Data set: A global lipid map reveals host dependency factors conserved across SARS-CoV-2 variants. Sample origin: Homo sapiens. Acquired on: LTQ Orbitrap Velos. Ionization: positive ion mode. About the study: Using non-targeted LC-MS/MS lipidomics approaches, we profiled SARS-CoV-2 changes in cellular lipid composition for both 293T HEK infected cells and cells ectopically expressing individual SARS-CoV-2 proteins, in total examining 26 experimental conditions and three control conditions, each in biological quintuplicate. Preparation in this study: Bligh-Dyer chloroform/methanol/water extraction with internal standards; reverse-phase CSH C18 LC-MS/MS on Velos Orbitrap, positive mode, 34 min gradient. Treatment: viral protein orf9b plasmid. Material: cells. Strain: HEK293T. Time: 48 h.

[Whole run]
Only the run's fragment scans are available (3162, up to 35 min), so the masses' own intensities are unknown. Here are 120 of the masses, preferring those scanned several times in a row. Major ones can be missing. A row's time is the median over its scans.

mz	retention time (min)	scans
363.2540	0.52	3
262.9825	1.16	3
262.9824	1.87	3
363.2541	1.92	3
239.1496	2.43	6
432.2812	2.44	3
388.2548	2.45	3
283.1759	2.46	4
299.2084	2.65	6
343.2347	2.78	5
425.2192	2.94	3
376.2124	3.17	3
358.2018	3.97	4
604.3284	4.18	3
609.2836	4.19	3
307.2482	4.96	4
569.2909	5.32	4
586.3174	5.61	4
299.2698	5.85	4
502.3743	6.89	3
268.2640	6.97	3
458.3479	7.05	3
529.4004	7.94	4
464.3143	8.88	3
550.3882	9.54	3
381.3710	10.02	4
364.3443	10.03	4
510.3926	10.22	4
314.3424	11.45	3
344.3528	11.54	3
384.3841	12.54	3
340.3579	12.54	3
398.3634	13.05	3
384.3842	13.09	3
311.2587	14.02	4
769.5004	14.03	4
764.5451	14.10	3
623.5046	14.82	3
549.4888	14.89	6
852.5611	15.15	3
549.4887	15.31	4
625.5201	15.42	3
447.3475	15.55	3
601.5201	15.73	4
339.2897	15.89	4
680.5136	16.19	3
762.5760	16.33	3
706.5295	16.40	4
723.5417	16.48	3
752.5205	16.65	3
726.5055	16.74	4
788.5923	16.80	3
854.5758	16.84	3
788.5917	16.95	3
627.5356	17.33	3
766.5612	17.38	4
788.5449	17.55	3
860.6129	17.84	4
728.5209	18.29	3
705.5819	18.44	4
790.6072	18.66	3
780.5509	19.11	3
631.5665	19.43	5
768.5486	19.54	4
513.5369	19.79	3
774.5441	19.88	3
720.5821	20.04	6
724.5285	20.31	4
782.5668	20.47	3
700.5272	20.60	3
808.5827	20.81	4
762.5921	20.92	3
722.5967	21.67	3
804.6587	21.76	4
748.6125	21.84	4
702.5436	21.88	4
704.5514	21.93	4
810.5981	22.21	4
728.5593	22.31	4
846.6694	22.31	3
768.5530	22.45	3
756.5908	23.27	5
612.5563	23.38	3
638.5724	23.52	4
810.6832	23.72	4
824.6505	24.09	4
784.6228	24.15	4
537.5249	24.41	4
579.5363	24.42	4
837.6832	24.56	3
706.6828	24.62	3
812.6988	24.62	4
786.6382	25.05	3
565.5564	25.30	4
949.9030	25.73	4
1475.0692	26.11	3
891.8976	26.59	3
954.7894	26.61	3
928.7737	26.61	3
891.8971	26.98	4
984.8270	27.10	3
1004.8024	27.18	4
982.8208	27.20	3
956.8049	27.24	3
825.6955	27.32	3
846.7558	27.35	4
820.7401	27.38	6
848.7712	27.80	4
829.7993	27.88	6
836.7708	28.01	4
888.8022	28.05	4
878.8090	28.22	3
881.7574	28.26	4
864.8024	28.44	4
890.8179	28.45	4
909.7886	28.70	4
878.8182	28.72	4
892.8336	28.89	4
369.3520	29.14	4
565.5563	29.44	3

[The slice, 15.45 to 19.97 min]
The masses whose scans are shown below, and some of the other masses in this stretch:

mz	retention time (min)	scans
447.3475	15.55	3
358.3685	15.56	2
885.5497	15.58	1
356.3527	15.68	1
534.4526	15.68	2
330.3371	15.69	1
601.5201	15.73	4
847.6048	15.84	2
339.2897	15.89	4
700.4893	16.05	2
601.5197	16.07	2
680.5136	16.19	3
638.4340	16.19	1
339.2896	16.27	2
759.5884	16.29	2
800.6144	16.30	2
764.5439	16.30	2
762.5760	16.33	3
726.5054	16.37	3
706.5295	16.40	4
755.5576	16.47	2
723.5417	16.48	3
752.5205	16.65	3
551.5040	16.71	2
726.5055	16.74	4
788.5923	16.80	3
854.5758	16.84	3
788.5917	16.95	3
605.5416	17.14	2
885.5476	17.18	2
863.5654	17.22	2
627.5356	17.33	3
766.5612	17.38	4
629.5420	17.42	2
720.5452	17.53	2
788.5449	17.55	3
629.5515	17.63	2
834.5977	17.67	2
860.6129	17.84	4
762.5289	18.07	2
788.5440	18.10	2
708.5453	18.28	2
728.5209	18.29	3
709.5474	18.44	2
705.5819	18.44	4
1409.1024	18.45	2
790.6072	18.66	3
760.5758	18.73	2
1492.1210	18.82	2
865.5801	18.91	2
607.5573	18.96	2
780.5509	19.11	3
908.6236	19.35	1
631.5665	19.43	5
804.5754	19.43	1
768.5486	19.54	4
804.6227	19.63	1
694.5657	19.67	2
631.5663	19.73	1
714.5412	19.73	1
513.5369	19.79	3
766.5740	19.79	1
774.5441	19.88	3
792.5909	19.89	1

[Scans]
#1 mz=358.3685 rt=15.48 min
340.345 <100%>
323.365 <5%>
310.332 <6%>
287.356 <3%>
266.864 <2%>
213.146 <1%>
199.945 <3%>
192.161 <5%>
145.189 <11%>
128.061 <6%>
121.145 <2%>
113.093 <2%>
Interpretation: Ion formula probably C22H48NO2+.

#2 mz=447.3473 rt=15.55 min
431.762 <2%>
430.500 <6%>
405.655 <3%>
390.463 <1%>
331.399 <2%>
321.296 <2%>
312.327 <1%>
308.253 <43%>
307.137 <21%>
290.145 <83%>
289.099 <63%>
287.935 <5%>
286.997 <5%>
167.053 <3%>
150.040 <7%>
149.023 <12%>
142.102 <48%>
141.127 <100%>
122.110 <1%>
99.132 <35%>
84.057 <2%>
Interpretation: Composition C28H47O4+; not identified further. Some main peaks are unassigned, so the spectrum may be mixed.

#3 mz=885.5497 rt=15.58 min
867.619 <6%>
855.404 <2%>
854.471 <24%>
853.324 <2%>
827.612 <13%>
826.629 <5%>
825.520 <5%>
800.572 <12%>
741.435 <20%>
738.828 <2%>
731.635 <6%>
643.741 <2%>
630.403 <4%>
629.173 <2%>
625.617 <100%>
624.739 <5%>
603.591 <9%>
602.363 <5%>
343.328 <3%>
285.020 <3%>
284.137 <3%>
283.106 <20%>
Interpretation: Ion formula probably C47H82O13P+. A better scan would help confirm this. Some main peaks are unassigned, so the spectrum may be mixed.

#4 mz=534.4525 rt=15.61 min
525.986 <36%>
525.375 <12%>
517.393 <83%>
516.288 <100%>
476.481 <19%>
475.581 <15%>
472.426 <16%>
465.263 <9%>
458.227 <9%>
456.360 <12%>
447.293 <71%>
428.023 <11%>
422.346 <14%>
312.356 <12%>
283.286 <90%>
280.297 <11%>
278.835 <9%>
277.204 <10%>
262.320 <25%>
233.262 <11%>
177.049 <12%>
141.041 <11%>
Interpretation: Ion formula probably C33H60NO4+. A better scan would help confirm this. Some main peaks are unassigned, so the spectrum may be mixed.

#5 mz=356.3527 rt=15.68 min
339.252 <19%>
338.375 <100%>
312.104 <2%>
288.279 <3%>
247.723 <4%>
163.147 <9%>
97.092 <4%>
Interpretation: Composition C22H46NO2+; not identified further. Some main peaks are unassigned, so the spectrum may be mixed.

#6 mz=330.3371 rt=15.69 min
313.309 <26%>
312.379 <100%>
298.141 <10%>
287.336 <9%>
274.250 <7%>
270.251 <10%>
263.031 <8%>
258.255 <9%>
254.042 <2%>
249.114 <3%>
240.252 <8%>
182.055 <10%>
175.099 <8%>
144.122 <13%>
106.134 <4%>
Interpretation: Ion formula probably C20H44NO2+. Some main peaks are unassigned, so the spectrum may be mixed.

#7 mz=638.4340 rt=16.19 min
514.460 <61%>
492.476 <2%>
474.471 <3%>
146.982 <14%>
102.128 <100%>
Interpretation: Small ions: 102.128 C6H16N+. Formula candidates: C34H66NNaO4PS+, score 0.10.

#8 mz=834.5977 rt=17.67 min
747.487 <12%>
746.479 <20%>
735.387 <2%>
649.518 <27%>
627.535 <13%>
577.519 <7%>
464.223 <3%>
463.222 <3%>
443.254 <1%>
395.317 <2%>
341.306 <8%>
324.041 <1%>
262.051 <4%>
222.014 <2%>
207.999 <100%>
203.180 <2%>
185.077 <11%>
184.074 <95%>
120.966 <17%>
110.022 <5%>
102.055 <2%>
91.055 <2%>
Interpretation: PC 40:6, C48H84NO8P, [M+H]+; phosphatidylcholine by its class-specific fragments.
Peak formulas, by exact mass:
  184.074 C5H15NO4P+
  341.306 C21H41O3+
  577.519 C37H69O4+
  627.535 C41H71O4+

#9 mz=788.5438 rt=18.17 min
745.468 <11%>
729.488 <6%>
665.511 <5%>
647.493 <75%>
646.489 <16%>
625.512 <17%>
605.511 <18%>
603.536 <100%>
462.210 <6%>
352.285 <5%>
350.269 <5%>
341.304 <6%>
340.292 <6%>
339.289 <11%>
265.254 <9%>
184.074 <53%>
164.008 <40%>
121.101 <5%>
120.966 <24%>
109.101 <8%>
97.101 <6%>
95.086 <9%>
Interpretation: C42H79NO10P+; most likely C42H78NO10P as [M+H]+. No structure assigned. Class: Glycerophospholipids.
Peak formulas, by exact mass:
  95.086 C7H11+
  97.101 C7H13+
  109.101 C8H13+
  121.101 C9H13+
  184.074 C5H15NO4P+
  265.254 C18H33O+
  350.269 C21H36NO3+
  352.285 C21H38NO3+
  603.536 C39H71O4+
  665.511 C36H74O8P+

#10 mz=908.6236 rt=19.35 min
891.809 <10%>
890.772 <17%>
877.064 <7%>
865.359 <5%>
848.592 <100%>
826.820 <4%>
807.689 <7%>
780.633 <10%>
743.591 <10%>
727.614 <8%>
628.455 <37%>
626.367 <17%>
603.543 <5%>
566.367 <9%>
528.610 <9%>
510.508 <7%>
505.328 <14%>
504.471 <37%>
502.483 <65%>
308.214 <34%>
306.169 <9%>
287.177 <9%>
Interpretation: Ion formula probably C47H91NO13P+.
Peak formulas, by exact mass:
  287.177 C15H28O3P+
  502.483 C30H64NO4+
  626.367 C29H57NO11P+
  628.455 C31H67NO9P+

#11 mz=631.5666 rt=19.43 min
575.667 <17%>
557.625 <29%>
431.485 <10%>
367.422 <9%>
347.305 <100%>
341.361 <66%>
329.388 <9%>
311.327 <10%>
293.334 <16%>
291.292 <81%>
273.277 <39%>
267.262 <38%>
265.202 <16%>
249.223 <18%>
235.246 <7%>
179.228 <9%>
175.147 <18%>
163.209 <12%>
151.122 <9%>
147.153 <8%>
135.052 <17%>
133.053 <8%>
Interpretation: Ion formula probably C41H75O4+. Some main peaks are unassigned, so the spectrum may be mixed.

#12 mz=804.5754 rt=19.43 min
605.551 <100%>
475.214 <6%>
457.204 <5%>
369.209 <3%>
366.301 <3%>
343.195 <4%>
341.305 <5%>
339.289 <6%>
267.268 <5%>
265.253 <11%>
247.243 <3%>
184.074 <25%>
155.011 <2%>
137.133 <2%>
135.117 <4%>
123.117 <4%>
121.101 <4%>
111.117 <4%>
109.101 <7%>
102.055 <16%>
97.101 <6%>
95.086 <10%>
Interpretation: C43H83NO10P+; most likely C43H82NO10P as [M+H]+. No structure assigned. Class: Glycerophospholipids.
Peak formulas, by exact mass:
  95.086 C7H11+
  97.101 C7H13+
  102.055 C4H8NO2+
  109.101 C8H13+
  184.074 C5H15NO4P+
  265.253 C18H33O+
  267.268 C18H35O+
  339.289 C21H39O3+
  341.305 C21H41O3+
  605.551 C39H73O4+

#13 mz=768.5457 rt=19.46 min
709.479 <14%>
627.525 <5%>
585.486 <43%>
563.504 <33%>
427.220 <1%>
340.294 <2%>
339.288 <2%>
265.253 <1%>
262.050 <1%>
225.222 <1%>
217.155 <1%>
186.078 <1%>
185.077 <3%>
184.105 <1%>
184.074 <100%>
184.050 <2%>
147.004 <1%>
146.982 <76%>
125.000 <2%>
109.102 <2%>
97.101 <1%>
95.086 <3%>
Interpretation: Probably PE 38:5, C43H76NO8P, as [M+H]+. The selected precursor is its M+2 isotope peak.

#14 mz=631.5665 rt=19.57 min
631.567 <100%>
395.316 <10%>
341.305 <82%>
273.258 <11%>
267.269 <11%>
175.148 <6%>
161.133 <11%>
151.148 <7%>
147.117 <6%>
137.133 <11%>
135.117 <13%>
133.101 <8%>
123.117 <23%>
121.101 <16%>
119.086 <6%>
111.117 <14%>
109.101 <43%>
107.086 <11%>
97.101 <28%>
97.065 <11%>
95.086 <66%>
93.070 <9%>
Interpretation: C41H75O4+; most likely C41H76O5 as [M+H-H2O]+. No structure assigned. Class: Glycerolipids.
Peak formulas, by exact mass:
  93.070 C7H9+
  95.086 C7H11+
  97.065 C6H9O+
  97.101 C7H13+
  107.086 C8H11+
  109.101 C8H13+
  111.117 C8H15+
  119.086 C9H11+
  121.101 C9H13+
  123.117 C9H15+
  133.101 C10H13+
  135.117 C10H15+
  137.133 C10H17+
  147.117 C11H15+
  151.148 C11H19+
  161.133 C12H17+
  175.148 C13H19+
  267.269 C18H35O+
  273.258 C20H33+
  341.305 C21H41O3+
  395.316 C24H43O4+
  631.567 precursor

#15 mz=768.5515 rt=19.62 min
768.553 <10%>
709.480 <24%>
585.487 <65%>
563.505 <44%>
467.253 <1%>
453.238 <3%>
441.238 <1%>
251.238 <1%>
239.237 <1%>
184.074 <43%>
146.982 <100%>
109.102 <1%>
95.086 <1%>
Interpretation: C41H80NNaO8P+; most likely C41H80NO8P as [M+Na]+. No structure assigned. Class: Glycerophospholipids.
Peak formulas, by exact mass:
  146.982 C2H5NaO4P+
  563.505 C36H67O4+
  585.487 C36H66NaO4+
  709.480 C38H71NaO8P+
  768.553 precursor

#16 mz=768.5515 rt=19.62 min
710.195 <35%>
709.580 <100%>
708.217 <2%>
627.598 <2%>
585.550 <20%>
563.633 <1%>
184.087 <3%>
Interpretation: Ion formula probably C41H80NNaO8P+. A better scan would help confirm this.

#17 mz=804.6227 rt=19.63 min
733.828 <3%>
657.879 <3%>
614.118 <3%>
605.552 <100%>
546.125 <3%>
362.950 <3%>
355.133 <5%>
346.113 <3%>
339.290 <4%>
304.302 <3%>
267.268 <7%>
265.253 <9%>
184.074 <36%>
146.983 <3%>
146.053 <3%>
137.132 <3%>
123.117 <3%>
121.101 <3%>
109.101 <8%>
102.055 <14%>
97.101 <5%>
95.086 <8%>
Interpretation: Small ions: 109.101 C8H13+, 102.055 C4H8NO2+, 97.101 C7H13+, 95.086 C7H11+.

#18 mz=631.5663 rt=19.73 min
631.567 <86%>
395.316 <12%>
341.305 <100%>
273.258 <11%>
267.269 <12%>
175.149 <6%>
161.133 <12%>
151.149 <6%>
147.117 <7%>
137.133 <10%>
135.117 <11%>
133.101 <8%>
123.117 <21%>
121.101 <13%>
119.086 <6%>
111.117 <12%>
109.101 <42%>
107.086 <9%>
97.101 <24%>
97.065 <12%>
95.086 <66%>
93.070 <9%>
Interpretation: C41H75O4+; most likely C41H76O5 as [M+H-H2O]+. No structure assigned. Class: Glycerolipids.
Peak formulas, by exact mass:
  93.070 C7H9+
  95.086 C7H11+
  97.065 C6H9O+
  97.101 C7H13+
  107.086 C8H11+
  109.101 C8H13+
  111.117 C8H15+
  119.086 C9H11+
  121.101 C9H13+
  123.117 C9H15+
  133.101 C10H13+
  135.117 C10H15+
  137.133 C10H17+
  147.117 C11H15+
  151.149 C11H19+
  161.133 C12H17+
  175.149 C13H19+
  267.269 C18H35O+
  273.258 C20H33+
  341.305 C21H41O3+
  395.316 C24H43O4+
  631.567 precursor

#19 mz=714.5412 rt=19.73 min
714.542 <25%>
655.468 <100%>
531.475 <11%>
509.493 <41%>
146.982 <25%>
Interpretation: Probably PC O-30:0, C38H78NO7P, as [M+Na]+.
Peak formulas, by exact mass:
  146.982 C2H5NaO4P+
  509.493 C33H65O3+
  531.475 C33H64NaO3+
  655.468 C35H69NaO7P+
  714.542 precursor

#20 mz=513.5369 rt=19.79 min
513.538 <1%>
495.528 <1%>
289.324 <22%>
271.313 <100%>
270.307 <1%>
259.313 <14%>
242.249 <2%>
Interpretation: Likely inorganic or metal-containing ion. A better scan would help confirm this.

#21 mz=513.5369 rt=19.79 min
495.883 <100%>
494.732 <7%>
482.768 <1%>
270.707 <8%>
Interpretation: Likely inorganic or metal-containing ion. A better scan would help confirm this.

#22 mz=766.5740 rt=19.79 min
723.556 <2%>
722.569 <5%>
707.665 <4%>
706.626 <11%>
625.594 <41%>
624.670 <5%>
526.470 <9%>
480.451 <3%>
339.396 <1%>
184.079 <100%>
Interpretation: Ion formula probably C44H81NO7P+. A better scan would help confirm this. Some main peaks are unassigned, so the spectrum may be mixed.

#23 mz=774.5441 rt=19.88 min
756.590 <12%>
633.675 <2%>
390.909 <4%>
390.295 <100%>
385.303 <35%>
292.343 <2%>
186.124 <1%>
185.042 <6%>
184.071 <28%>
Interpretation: Ion formula probably C45H77NO7P+.

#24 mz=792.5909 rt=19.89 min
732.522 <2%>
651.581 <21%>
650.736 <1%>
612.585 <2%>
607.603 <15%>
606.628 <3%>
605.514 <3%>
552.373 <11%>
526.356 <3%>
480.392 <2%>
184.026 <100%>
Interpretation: Ion formula probably C46H83NO7P+. Some main peaks are unassigned, so the spectrum may be mixed.

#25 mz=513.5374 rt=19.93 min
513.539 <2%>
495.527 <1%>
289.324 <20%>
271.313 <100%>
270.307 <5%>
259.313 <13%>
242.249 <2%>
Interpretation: Likely inorganic or metal-containing ion. A better scan would help confirm this.

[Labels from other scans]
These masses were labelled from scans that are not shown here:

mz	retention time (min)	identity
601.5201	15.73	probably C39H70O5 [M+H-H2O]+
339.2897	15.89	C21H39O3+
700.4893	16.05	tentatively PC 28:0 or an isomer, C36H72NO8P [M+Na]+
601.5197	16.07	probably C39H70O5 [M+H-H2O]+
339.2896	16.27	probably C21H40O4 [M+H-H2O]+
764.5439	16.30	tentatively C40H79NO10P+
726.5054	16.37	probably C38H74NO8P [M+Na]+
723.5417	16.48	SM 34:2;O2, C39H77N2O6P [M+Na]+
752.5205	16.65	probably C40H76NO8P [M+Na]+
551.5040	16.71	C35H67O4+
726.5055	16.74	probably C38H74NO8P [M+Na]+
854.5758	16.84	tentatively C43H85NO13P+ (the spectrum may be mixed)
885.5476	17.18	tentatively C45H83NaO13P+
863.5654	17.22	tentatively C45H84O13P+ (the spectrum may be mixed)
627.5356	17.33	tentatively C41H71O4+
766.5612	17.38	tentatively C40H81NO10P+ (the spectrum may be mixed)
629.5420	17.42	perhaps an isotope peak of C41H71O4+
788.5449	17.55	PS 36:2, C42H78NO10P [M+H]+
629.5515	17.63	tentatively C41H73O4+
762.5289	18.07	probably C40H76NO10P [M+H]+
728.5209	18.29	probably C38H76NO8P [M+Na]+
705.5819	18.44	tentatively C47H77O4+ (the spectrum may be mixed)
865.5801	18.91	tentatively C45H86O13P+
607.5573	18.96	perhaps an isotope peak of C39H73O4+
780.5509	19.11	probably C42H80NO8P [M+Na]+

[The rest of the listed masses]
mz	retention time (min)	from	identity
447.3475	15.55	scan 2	probably C28H47O4+ (the spectrum may be mixed)
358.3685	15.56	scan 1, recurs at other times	tentatively C22H48NO2+ (perhaps background, or a peak's tail)
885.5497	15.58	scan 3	tentatively C47H82O13P+ (the spectrum may be mixed)
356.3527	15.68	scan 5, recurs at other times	probably C22H46NO2+ (the spectrum may be mixed) (perhaps background, or a peak's tail)
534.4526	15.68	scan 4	tentatively C33H60NO4+ (the spectrum may be mixed)
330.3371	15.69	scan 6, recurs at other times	tentatively C20H44NO2+ (the spectrum may be mixed) (perhaps background, or a peak's tail)
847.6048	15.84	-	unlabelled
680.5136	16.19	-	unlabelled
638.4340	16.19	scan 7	unlabelled
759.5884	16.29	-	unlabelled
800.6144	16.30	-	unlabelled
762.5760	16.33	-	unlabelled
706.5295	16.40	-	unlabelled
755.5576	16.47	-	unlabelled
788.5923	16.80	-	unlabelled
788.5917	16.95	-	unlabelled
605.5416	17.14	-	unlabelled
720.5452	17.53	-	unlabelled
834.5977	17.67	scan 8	PC 40:6, C48H84NO8P [M+H]+
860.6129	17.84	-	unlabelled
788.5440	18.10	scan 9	probably C42H78NO10P [M+H]+
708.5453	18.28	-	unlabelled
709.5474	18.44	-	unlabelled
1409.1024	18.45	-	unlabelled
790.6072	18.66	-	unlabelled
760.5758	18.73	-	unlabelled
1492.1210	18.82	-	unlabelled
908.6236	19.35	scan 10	tentatively C47H91NO13P+
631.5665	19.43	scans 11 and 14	probably C41H76O5 [M+H-H2O]+
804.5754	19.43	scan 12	probably C43H82NO10P [M+H]+
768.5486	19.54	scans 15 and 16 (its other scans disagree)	probably C41H80NO8P [M+Na]+
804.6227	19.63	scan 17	unlabelled
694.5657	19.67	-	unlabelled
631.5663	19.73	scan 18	probably C41H76O5 [M+H-H2O]+
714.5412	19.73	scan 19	likely PC O-30:0, C38H78NO7P [M+Na]+
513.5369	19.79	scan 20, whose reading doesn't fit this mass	unlabelled
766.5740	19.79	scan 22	tentatively C44H81NO7P+ (the spectrum may be mixed)
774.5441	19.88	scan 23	tentatively C45H77NO7P+
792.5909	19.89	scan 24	tentatively C46H83NO7P+ (the spectrum may be mixed)